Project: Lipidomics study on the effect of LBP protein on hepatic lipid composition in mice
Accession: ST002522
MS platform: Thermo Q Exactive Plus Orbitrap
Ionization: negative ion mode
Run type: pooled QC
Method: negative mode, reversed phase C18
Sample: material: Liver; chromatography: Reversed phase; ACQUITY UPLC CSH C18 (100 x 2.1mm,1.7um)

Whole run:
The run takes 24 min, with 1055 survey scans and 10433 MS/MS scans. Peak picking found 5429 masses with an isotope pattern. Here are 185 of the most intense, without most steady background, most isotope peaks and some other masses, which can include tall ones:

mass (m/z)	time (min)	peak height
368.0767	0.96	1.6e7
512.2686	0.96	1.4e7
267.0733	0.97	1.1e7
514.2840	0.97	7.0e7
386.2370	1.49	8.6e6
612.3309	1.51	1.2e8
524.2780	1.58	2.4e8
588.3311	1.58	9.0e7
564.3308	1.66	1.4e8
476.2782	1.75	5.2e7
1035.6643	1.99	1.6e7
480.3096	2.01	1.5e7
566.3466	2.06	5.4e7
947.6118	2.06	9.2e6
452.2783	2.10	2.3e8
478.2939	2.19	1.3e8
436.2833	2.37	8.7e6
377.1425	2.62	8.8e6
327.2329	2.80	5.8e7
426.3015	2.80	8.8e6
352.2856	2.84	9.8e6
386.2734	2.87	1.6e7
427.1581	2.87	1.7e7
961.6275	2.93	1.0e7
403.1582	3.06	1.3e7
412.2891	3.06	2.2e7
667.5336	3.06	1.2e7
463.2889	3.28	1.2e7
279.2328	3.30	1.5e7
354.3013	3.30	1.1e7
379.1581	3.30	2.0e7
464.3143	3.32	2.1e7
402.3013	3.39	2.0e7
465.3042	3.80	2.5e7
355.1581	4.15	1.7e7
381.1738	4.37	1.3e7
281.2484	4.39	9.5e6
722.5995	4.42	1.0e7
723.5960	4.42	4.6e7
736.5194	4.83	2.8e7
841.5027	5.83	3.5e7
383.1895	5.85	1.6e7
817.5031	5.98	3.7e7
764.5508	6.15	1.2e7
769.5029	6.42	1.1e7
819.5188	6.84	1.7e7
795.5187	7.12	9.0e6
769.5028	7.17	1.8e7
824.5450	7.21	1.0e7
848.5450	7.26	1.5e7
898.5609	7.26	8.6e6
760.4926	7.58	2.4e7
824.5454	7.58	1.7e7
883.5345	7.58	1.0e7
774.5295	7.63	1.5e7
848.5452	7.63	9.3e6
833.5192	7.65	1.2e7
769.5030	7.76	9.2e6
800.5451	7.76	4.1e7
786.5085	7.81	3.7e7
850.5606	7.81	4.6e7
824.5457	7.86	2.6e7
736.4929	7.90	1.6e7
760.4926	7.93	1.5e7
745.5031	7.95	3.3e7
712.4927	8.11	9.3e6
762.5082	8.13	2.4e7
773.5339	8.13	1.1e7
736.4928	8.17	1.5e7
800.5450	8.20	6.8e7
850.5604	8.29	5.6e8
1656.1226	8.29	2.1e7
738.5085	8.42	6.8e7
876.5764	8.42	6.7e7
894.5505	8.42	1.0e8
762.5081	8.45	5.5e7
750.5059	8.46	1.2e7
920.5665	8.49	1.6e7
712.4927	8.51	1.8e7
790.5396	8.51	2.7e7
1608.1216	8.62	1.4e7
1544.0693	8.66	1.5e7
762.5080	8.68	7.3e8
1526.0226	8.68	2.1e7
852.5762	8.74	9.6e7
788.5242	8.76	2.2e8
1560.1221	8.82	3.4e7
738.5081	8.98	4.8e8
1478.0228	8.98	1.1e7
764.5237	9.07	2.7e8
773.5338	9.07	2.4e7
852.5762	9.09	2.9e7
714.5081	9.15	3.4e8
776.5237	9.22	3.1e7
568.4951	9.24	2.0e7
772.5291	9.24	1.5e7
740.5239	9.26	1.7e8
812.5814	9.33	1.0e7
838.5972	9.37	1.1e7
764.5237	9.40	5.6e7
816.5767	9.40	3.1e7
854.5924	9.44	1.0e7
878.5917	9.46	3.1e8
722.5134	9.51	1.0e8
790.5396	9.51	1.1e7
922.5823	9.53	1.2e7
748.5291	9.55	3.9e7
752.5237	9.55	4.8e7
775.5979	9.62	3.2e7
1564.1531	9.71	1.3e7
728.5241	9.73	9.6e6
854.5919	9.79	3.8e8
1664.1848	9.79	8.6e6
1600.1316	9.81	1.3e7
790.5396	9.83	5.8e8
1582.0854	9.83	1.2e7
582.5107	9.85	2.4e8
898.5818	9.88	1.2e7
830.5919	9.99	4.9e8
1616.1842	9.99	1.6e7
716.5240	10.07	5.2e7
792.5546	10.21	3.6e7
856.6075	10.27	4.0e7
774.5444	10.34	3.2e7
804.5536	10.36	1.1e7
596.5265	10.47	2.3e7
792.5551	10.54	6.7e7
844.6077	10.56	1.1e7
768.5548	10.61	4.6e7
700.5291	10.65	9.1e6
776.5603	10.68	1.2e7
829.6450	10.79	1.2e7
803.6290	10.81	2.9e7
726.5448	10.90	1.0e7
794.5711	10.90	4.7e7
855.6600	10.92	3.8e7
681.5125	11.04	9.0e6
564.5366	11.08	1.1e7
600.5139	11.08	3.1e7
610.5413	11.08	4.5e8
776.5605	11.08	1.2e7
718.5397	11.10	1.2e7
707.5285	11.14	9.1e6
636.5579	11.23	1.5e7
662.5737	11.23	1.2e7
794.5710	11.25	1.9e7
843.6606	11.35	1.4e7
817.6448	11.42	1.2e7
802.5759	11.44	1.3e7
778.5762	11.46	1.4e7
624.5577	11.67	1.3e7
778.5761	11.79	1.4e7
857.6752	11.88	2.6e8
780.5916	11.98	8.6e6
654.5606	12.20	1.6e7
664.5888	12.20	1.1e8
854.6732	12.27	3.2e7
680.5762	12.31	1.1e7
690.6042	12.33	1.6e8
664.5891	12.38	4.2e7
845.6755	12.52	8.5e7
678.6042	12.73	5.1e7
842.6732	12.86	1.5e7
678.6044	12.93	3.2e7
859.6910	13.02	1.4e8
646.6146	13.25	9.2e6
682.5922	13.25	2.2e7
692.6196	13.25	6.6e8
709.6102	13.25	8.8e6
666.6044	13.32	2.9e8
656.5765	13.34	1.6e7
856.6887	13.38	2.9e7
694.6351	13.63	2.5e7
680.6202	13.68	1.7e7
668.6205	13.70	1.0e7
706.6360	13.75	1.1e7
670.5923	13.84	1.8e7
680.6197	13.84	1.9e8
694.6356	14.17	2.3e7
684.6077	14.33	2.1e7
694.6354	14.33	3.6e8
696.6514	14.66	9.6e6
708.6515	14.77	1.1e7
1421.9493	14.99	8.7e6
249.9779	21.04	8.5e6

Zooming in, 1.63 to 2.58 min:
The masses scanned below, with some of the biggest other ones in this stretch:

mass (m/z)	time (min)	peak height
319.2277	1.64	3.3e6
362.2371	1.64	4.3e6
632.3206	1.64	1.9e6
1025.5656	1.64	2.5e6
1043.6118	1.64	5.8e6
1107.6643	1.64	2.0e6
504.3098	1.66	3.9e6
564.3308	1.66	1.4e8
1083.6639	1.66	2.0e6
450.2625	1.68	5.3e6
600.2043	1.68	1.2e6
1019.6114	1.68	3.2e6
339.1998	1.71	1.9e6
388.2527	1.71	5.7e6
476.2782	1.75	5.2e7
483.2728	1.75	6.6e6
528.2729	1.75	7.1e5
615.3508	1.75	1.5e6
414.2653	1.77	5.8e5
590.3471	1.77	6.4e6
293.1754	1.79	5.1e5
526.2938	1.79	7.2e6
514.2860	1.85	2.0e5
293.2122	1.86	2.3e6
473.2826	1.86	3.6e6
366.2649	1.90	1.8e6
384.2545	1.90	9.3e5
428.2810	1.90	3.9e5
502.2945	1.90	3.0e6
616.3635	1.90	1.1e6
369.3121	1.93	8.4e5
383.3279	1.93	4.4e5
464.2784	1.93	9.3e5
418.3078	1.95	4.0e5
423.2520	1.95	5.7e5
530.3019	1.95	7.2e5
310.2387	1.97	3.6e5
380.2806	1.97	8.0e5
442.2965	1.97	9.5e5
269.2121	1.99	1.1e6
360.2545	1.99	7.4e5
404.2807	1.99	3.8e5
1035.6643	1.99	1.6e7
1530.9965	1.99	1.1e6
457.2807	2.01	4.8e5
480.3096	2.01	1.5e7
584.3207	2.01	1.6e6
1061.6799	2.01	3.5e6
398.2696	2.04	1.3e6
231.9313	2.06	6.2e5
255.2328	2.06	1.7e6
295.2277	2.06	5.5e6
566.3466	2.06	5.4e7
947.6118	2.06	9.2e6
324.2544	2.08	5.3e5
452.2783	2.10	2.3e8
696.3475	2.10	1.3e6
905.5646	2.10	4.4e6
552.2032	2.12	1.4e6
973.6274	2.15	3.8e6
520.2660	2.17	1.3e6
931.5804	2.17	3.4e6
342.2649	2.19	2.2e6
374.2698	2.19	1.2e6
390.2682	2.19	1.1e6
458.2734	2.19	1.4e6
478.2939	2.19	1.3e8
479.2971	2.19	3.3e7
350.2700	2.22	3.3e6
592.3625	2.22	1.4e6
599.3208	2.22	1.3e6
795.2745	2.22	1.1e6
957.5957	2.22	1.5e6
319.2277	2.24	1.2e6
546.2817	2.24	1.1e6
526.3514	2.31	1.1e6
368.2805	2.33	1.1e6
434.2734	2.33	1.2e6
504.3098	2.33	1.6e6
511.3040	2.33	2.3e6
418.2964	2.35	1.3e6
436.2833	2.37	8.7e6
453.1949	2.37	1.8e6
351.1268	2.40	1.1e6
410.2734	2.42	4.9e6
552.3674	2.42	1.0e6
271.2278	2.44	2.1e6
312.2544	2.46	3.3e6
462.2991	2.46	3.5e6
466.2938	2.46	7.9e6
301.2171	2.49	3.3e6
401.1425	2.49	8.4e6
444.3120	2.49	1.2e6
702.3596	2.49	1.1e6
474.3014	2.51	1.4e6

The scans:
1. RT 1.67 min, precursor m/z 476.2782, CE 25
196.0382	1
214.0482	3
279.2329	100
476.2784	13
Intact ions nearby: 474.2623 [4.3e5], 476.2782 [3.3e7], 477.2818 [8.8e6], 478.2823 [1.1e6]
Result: Likely formula C23H44NO7P ([M-H]-, ion C23H43NO7P-). Estimated probability 1.00.
Peaks: 476.2784: C23H43NO7P- precursor | 279.2329: C18H31O2-

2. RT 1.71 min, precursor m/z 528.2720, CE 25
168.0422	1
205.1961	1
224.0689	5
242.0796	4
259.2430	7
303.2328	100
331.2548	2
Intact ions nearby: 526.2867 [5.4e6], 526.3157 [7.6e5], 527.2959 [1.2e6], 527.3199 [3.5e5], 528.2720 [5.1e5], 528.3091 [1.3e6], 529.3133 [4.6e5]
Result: Likely formula C26H44NO8P ([M-H]-, ion C26H43NO8P-). Estimated probability 0.78. Likely class: Glycerophospholipids. This scan alone may not settle the call. The spectrum may be mixed.
Structure candidates for C26H44NO8P [M-H]-, most likely first: CCCCCC=CCC=CCC=CCC=CCCCC(=O)OC(COC=O)COP(=O)(O)OCCN (in silico) (9%) | CCCCCC=CCC=CCC=CCC=CCCCC(=O)OCC(COP(=O)(O)OCCN)OC=O (in silico) (4%) | none of these (87%)
Peaks: 303.2328: C20H31O2- | 259.2430: C19H31- | 242.0796: C7H17NO6P- | 224.0689: C7H15NO5P-

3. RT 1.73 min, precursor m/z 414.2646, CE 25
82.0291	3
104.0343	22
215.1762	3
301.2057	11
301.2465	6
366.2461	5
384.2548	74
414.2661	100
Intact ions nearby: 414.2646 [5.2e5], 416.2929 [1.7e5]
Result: Ion formula probably C25H36NO4-. This scan alone may not settle the call. Estimated probability 0.85.
Peaks: 414.2661: C25H36NO4- precursor | 384.2548: C24H34NO3- loss of CH2O | 104.0343: C3H6NO3- | 82.0291: C4H4NO-

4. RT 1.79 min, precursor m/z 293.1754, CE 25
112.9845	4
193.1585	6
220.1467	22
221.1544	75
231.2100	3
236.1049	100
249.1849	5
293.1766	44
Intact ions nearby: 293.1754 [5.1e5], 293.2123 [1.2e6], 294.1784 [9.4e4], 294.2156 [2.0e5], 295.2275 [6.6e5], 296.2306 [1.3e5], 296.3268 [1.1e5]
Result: Likely formula C17H26O4 ([M-H]-, ion C17H25O4-). Estimated probability 0.98.
Structure candidates for C17H26O4 [M-H]-, most likely first: CC(C)(C)C1=CC(O)(CCC(=O)O)C=C(C(C)(C)C)C1=O (37%) | CCOC(=O)C1=CC(O)(C(C)(C)C)C(=O)C(C(C)(C)C)=C1 (4%) | (3,5-ditert-butyl-4-hydroxyphenyl) 3-hydroxypropanoate, CC(C)(C)c1cc(OC(=O)CCO)cc(C(C)(C)C)c1O (4%) | none of these (55%)
Peaks: 293.1766: C17H25O4- precursor | 249.1849: C16H25O2- loss of CO2 | 236.1049: C13H16O4-• | 221.1544: C14H21O2- loss of C3H4O2 | 220.1467: C14H20O2-•

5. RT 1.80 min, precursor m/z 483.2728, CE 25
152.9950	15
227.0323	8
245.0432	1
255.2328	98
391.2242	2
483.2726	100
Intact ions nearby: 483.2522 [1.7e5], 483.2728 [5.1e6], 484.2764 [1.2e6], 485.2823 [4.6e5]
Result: Fragments are those of a lysophosphatidylglycerol. Mass fits LPG 16:0, C22H45O9P, as [M-H]-.
Peaks: 483.2726: C22H44O9P- precursor | 255.2328: C16H31O2- | 227.0323: C6H12O7P- | 152.9950: C3H6O5P-

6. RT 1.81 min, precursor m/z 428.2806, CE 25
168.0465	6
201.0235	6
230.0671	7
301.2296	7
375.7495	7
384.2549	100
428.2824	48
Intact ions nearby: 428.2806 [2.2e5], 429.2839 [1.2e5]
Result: [M-H]- of C26H39NO4; a weak lead is Antibiotic PF 1052, CCC(C)C1C(=O)C(=C(O)C2C3C(C)CC(C)CC3C=CC2C2(C)OC2C)C(=O)N1C or something close to it. Estimated probability 0.51.
Peaks: 428.2824: C26H38NO4- precursor | 384.2549: C24H34NO3- loss of C2H4O

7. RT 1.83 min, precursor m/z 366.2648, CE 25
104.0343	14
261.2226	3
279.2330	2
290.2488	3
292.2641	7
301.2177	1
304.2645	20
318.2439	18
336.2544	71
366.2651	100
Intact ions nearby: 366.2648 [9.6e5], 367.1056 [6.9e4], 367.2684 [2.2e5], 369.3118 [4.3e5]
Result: Tentatively the lipid FA 18:2 amide of serine (C21H37NO4, [M-H]-). Estimated probability 0.66.
Peaks: 366.2651: C21H36NO4- precursor | 336.2544: C20H34NO3- loss of CH2O | 318.2439: C20H32NO2- loss of CH4O2 | 304.2645: C20H34NO- loss of CH2O3 | 292.2641: C19H34NO- loss of C2H2O3 | 290.2488: C19H32NO- loss of C2H4O3 | 261.2226: C18H29O- | 104.0343: C3H6NO3-

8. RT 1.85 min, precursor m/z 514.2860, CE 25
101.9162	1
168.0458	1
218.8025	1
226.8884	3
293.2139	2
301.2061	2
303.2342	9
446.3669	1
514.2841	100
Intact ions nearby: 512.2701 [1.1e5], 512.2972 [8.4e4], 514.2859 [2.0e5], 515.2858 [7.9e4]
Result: Ion formula probably C26H44NO7S-. This scan alone may not settle the call.

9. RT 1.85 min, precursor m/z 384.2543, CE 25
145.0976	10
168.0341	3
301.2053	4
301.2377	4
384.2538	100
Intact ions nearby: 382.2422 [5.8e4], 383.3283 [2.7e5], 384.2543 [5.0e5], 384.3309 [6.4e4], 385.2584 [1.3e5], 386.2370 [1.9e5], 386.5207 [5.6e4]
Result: Composition C24H34NO3-; not identified further. May be an in-source fragment.

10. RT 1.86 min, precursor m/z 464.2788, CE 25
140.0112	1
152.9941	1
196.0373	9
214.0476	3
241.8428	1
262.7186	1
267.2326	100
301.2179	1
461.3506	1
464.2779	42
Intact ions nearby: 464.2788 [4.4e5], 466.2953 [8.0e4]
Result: LPE 17:1, C22H44NO7P, [M-H]-; lysophosphatidylethanolamine by its class-specific fragments.
Peaks: 464.2779: C22H43NO7P- precursor | 267.2326: C17H31O2- | 196.0373: C5H11NO5P-

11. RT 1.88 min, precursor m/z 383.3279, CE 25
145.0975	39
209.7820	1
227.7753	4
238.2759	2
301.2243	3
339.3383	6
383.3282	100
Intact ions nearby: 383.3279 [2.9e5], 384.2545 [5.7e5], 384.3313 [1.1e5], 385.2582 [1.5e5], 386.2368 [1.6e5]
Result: Likely formula C22H44N2O3 ([M-H]-, ion C22H43N2O3-). Estimated probability 0.74.
Structure candidates for C22H44N2O3 [M-H]-, most likely first: 2-amino-6-(hexadecanoylamino)hexanoic acid, CCCCCCCCCCCCCCCC(=O)NCCCCC(N)C(=O)O (25%) | Lys-C16:0, CCCCCCCCCCCCCCCC(=O)NC(CCCCN)C(=O)O (21%) | none of these (54%)
Peaks: 383.3282: C22H43N2O3- precursor | 339.3383: C21H43N2O- loss of CO2 | 145.0975: C6H13N2O2-

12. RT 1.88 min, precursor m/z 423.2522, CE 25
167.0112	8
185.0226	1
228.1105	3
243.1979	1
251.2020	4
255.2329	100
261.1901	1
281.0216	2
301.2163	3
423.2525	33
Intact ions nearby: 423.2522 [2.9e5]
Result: [M-H]- of C20H41O7P; a weak lead is CCCCCCCCCCCCCCCC(=O)OCC(O)COP(=O)(O)OC or something close to it. Estimated probability 0.54.
Peaks: 423.2525: C20H40O7P- precursor | 255.2329: C16H31O2- | 167.0112: C4H8O5P-

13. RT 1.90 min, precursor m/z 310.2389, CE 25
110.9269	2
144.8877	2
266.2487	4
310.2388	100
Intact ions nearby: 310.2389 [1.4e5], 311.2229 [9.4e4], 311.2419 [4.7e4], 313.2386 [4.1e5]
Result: Likely formula C18H33NO3 ([M-H]-, ion C18H32NO3-).

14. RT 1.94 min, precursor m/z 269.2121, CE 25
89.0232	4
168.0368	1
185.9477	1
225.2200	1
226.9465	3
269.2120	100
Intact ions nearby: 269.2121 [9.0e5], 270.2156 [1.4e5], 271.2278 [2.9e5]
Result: Composition C16H29O3-; not identified further. This scan alone may not settle the call.

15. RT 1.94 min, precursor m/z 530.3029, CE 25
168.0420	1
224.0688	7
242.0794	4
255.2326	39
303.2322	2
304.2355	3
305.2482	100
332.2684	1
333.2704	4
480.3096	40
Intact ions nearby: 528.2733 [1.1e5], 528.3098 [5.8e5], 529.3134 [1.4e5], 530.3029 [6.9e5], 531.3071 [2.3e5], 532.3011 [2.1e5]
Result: Likely the lipid LPC 16:0 (C24H50NO7P, [M+Cl]-). Estimated probability 0.86.
Peaks: 255.2326: C16H31O2-

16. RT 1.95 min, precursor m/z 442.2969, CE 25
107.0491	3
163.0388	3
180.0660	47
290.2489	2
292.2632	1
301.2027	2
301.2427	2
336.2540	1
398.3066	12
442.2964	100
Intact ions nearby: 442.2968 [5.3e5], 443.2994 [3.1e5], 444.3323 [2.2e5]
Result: Likely the lipid FA 18:2 amide of tyrosine (C27H41NO4, [M-H]-). Estimated probability 0.70.
Peaks: 442.2964: C27H40NO4- precursor | 398.3066: C26H40NO2- loss of CO2 | 180.0660: C9H10NO3-

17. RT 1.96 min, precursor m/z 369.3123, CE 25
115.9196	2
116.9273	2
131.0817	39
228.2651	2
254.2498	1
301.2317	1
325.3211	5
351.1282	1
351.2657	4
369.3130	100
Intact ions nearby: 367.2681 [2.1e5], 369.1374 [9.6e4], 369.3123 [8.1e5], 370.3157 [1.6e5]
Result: [M-H]- of C21H42N2O3; a weak lead is Ornithine-C16:0, CCCCCCCCCCCCCCCC(=O)NC(CCCN)C(=O)O or something close to it. Estimated probability 0.56.
Peaks: 369.3130: C21H41N2O3- precursor | 131.0817: C5H11N2O2-

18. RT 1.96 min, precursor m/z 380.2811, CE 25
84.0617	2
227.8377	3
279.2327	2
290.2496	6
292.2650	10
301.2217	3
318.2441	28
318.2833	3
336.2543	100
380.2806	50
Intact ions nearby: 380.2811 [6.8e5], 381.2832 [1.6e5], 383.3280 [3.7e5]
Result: Likely formula C22H39NO4 ([M-H]-, ion C22H38NO4-). Estimated probability 0.99.
Peaks: 380.2806: C22H38NO4- precursor | 336.2543: C20H34NO3- loss of C2H4O | 318.2441: C20H32NO2- loss of C2H6O2 | 292.2650: C19H34NO- loss of C3H4O3 | 290.2496: C19H32NO- loss of C3H6O3

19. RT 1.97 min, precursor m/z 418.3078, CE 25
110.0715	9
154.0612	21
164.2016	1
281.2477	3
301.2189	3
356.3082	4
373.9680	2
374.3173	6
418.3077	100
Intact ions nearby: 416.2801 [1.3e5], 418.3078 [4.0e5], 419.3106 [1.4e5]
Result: Tentatively the lipid FA 18:1 amide of histidine (C24H41N3O3, [M-H]-). Estimated probability 0.51.
Peaks: 418.3077: C24H40N3O3- precursor | 374.3173: C23H40N3O- loss of CO2 | 281.2477: C18H33O2- | 154.0612: C6H8N3O2- | 110.0715: C5H8N3-

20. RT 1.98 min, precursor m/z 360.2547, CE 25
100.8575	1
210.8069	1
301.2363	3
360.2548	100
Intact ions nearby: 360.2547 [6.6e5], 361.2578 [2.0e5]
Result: Ion formula probably C22H34NO3-.

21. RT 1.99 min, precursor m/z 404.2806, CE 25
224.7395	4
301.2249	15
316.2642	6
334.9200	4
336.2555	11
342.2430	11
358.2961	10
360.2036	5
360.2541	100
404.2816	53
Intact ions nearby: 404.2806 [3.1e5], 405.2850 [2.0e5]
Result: Unknown.

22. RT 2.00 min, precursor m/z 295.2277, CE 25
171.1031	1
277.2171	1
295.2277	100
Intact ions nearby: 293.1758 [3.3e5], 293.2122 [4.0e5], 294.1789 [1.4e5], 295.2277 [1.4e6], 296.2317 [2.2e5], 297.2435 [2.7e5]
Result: Composition C18H31O3-; not identified further. Estimated probability 0.99. Likely class: Fatty Acyls.
Peaks: 295.2277: C18H31O3- precursor | 277.2171: C18H29O2- loss of H2O | 171.1031: C9H15O3-

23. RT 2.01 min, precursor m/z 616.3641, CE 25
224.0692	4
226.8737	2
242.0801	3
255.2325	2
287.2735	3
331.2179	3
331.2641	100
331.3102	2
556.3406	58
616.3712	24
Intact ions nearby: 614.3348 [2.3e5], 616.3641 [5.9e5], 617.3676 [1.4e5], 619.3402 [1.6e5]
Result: lysophosphatidylcholine; LPC 22:4; C30H54NO7P; [M+HCOO]-.
Peaks: 556.3406: C29H51NO7P- loss of C2H4O2 | 331.2641: C22H35O2- | 224.0692: C7H15NO5P-

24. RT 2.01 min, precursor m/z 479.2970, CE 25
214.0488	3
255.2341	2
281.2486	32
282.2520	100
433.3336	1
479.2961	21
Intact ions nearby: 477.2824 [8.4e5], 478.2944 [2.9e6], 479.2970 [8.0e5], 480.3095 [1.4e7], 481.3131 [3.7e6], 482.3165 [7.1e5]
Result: Composition C23H45NO7P-; not identified further. The selected precursor is its M+1 isotope peak.

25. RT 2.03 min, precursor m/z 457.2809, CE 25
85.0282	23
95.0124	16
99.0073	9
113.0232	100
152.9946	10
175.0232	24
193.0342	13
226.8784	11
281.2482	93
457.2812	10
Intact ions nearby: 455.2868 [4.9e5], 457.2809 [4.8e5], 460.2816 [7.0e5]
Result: Ion formula probably C24H41O8-.

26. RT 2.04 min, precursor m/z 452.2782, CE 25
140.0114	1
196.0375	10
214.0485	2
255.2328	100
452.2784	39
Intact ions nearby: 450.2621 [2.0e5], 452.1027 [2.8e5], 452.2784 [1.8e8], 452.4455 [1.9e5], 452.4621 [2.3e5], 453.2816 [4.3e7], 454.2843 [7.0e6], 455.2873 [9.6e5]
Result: Likely the lipid LPE 16:0 (C21H44NO7P, [M-H]-). Estimated probability 0.78.
Peaks: 452.2784: C21H43NO7P- precursor | 255.2328: C16H31O2- | 196.0375: C5H11NO5P-

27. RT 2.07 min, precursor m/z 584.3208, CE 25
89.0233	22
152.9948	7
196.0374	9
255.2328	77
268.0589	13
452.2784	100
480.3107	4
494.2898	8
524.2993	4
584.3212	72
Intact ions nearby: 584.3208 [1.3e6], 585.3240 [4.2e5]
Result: Likely formula C26H52NO11P ([M-H]-, ion C26H51NO11P-). Estimated probability 0.80.
Structure candidates for C26H52NO11P [M-H]-, most likely first: CCCCCCCCCCCCCCCC(=O)OCC(COP(=O)(O)OCCN)OC1OCC(O)C(O)C1O (in silico) (11%) | none of these (89%)
Peaks: 584.3212: C26H51NO11P- precursor | 494.2898: C23H45NO8P- loss of C3H6O3 | 452.2784: C21H43NO7P- | 268.0589: C8H15NO7P- | 255.2328: C16H31O2- | 196.0374: C5H11NO5P- | 152.9948: C3H6O5P-

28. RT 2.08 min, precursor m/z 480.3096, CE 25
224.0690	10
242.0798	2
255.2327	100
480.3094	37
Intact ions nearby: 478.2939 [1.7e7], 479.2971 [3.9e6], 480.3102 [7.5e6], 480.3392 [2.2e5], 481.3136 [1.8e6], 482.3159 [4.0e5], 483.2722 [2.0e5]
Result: Likely formula C23H48NO7P ([M-H]-, ion C23H47NO7P-). Estimated probability 0.99.
Peaks: 480.3094: C23H47NO7P- precursor | 255.2327: C16H31O2- | 224.0690: C7H15NO5P-

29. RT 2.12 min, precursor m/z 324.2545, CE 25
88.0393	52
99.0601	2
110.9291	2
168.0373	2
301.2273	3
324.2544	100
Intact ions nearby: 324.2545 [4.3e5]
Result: Ion formula probably C19H34NO3-.

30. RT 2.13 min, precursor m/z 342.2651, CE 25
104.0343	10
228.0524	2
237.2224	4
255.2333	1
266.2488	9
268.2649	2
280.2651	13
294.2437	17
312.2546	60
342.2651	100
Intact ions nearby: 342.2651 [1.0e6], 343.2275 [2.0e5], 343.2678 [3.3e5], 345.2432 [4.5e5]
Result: [M-H]- of C19H37NO4; probably Ser-C16:0, CCCCCCCCCCCCCCCC(=O)NC(CO)C(=O)O or a near isomer. Estimated probability 0.79. Likely class: Carboxylic acids and derivatives.
Peaks: 342.2651: C19H36NO4- precursor | 312.2546: C18H34NO3- loss of CH2O | 294.2437: C18H32NO2- loss of CH4O2 | 280.2651: C18H34NO- loss of CH2O3 | 266.2488: C17H32NO- loss of C2H4O3 | 237.2224: C16H29O- | 104.0343: C3H6NO3-

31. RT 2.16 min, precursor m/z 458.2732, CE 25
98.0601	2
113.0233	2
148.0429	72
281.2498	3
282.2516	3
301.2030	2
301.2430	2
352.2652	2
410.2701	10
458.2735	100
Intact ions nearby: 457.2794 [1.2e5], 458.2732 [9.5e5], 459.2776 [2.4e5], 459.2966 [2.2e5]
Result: Likely formula C27H41NO3S ([M-H]-, ion C27H40NO3S-). Estimated probability 0.83. Likely class: Carboxylic acids and derivatives.
Peaks: 458.2735: C27H40NO3S- precursor | 410.2701: C26H36NO3- loss of CH4S | 148.0429: C5H10NO2S-

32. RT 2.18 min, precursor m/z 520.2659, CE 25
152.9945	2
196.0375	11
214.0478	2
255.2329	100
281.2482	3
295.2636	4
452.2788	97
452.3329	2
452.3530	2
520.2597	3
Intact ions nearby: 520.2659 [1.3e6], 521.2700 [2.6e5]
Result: Tentatively the lipid LPE 16:0 (C21H44NO7P, [M-H+HCOONa]-). Another ion of the same compound would help confirm this. Estimated probability 0.53.
Peaks: 520.2597: C22H44NNaO9P- precursor | 452.2788: C21H43NO7P- loss of CHNaO2 | 295.2636: C19H35O2- | 255.2329: C16H31O2-

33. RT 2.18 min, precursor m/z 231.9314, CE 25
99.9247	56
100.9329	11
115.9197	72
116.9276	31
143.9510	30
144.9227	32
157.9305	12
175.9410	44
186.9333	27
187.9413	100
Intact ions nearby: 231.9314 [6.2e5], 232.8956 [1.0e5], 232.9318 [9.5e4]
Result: Likely inorganic or metal-containing ion. Estimated probability 0.80.

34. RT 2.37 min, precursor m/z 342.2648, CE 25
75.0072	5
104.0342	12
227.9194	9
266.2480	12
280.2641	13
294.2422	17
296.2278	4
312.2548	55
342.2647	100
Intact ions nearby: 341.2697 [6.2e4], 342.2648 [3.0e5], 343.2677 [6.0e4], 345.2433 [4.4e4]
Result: [M-H]- of C19H37NO4; probably Ser-C16:0, CCCCCCCCCCCCCCCC(=O)NC(CO)C(=O)O or a near isomer. Estimated probability 0.77. Likely class: Carboxylic acids and derivatives.
Peaks: 342.2647: C19H36NO4- precursor | 312.2548: C18H34NO3- loss of CH2O | 280.2641: C18H34NO- loss of CH2O3 | 266.2480: C17H32NO- loss of C2H4O3

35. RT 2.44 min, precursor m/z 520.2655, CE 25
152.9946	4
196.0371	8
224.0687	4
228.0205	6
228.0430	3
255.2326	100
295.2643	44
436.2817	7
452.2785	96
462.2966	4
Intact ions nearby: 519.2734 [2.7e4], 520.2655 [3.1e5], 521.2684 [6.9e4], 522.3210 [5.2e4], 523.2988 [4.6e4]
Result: Ion formula probably C22H44NNaO9P-. Another ion of the same compound would help confirm this. Estimated probability 0.51.
Peaks: 452.2785: C21H43NO7P- loss of CHNaO2 | 295.2643: C19H35O2- | 255.2326: C16H31O2-

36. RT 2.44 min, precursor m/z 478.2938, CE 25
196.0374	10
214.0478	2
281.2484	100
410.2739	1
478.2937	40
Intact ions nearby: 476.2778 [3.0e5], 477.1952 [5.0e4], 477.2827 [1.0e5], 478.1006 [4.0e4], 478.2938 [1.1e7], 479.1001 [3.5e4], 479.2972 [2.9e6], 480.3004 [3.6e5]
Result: Tentatively the lipid LPE 18:1 (C23H46NO7P, [M-H]-). Estimated probability 0.56.
Peaks: 478.2937: C23H45NO7P- precursor | 281.2484: C18H33O2- | 196.0374: C5H11NO5P-

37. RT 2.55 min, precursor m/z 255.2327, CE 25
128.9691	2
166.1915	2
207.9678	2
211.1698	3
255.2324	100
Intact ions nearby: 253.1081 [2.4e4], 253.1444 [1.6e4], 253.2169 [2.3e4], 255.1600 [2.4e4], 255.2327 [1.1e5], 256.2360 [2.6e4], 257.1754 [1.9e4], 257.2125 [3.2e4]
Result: This mass peaks at the same time as that of scan 26, which has this ion among its fragments, so it may be a piece formed before the scan. From this scan alone: Ion formula probably C16H31O2-. May be an in-source fragment.

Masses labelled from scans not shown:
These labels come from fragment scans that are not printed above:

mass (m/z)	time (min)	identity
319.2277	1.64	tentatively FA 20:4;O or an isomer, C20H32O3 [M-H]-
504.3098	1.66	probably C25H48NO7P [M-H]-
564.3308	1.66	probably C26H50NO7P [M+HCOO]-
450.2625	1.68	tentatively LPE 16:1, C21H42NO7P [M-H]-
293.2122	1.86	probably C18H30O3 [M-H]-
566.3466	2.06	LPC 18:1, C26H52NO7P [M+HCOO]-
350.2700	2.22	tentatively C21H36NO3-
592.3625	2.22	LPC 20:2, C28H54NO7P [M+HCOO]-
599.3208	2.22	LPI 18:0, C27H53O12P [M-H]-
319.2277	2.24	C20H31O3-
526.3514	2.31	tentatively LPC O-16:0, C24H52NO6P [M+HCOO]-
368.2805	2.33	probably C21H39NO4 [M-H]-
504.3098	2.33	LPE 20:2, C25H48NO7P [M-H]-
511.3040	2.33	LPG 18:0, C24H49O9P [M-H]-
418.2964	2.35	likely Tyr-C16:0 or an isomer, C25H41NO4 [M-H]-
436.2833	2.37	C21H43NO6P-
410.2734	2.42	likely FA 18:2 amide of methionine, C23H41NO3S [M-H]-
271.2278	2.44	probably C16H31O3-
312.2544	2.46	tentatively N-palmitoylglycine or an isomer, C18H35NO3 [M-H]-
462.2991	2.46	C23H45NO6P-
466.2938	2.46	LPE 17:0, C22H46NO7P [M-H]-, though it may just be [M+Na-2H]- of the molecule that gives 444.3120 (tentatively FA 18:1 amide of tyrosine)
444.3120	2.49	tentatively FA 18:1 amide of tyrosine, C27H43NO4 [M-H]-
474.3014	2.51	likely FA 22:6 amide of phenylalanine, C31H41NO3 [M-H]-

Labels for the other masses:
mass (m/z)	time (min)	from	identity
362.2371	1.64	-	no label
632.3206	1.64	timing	probably [M+HCOO+HCOONa]- of the molecule that gives 564.3308 (C26H50NO7P)
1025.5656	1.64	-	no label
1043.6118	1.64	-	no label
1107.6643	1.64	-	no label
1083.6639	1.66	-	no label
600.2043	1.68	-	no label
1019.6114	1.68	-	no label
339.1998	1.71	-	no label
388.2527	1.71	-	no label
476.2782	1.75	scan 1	probably C23H44NO7P [M-H]-
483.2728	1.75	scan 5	LPG 16:0, C22H45O9P [M-H]-
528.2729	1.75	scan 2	probably C26H44NO8P [M-H]- (the spectrum may be mixed)
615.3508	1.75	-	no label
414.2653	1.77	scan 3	tentatively C25H36NO4-
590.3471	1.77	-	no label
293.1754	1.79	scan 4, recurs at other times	probably C17H26O4 [M-H]- (perhaps background, or a peak's tail)
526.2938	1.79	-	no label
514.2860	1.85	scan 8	tentatively C26H44NO7S-
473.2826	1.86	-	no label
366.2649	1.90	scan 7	tentatively FA 18:2 amide of serine, C21H37NO4 [M-H]-
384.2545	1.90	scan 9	probably C24H34NO3-
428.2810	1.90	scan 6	tentatively Antibiotic PF 1052 or an isomer, C26H39NO4 [M-H]-
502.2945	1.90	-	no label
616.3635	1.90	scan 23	LPC 22:4, C30H54NO7P [M+HCOO]-
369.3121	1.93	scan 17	tentatively Ornithine-C16:0 or an isomer, C21H42N2O3 [M-H]-
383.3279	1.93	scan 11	probably C22H44N2O3 [M-H]-
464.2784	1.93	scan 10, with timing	LPE 17:1, C22H44NO7P [M-H]-, though it may just be [M+Na-2H]- of the molecule that gives 442.2965 (likely FA 18:2 amide of tyrosine)
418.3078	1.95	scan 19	tentatively FA 18:1 amide of histidine, C24H41N3O3 [M-H]-
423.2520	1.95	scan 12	tentatively CCCCCCCCCCCCCCCC(=O)OCC(O)COP(=O)(O)OC or an isomer, C20H41O7P [M-H]-
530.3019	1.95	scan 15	likely LPC 16:0, C24H50NO7P [M+Cl]-
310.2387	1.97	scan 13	probably C18H33NO3 [M-H]-
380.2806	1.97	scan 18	probably C22H39NO4 [M-H]-
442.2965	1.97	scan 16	likely FA 18:2 amide of tyrosine, C27H41NO4 [M-H]-
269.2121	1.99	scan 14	probably C16H29O3-
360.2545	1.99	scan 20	tentatively C22H34NO3-
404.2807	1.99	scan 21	no label
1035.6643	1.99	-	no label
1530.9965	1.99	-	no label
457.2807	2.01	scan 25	tentatively C24H41O8-
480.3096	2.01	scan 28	probably C23H48NO7P [M-H]-
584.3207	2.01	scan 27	probably C26H52NO11P [M-H]-
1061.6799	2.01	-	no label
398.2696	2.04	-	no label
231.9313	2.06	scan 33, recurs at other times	probably an inorganic or metal-containing ion (perhaps background, or a peak's tail)
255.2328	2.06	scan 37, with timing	C16H31O2-, probably an in-source fragment of the molecule that gives 452.2783 (likely LPE 16:0)
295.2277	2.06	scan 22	C18H31O3-
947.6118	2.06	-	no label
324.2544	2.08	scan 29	tentatively C19H34NO3-
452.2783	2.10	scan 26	likely LPE 16:0, C21H44NO7P [M-H]-
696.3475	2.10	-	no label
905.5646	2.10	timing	probably [2M-H]- of the molecule that gives 452.2783 (likely LPE 16:0)
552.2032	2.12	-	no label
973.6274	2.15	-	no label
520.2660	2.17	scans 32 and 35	tentatively LPE 16:0, C21H44NO7P [M-H+HCOONa]-
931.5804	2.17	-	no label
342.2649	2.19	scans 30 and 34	likely Ser-C16:0 or an isomer, C19H37NO4 [M-H]-
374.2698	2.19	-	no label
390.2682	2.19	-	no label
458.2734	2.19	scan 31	probably C27H41NO3S [M-H]-
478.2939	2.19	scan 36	tentatively LPE 18:1, C23H46NO7P [M-H]-
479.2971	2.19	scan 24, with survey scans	probably an isotope peak of 478.2939
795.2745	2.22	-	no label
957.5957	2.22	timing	probably [2M-H]- of the molecule that gives 478.2939 (tentatively LPE 18:1)
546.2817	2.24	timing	probably [M-H+HCOONa]- of the molecule that gives 478.2939 (tentatively LPE 18:1)
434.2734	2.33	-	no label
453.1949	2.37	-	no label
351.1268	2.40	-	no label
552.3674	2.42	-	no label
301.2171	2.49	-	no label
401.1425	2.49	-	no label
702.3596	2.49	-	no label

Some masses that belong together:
- At 1.66 min, 2 masses probably come from one molecule, C26H50NO7P: 564.3308 [M+HCOO]- and 632.3206 [M+HCOO+HCOONa]-.
- At 2.10 min, 3 masses probably come from one molecule, likely LPE 16:0 (C21H44NO7P): 452.2783 [M-H]-, 905.5646 [2M-H]- and 255.2328 fragment.
- At 2.19 min, 3 masses probably come from one molecule, tentatively LPE 18:1 (C23H46NO7P): 478.2939 [M-H]-, 546.2817 [M-H+HCOONa]- and 957.5957 [2M-H]-.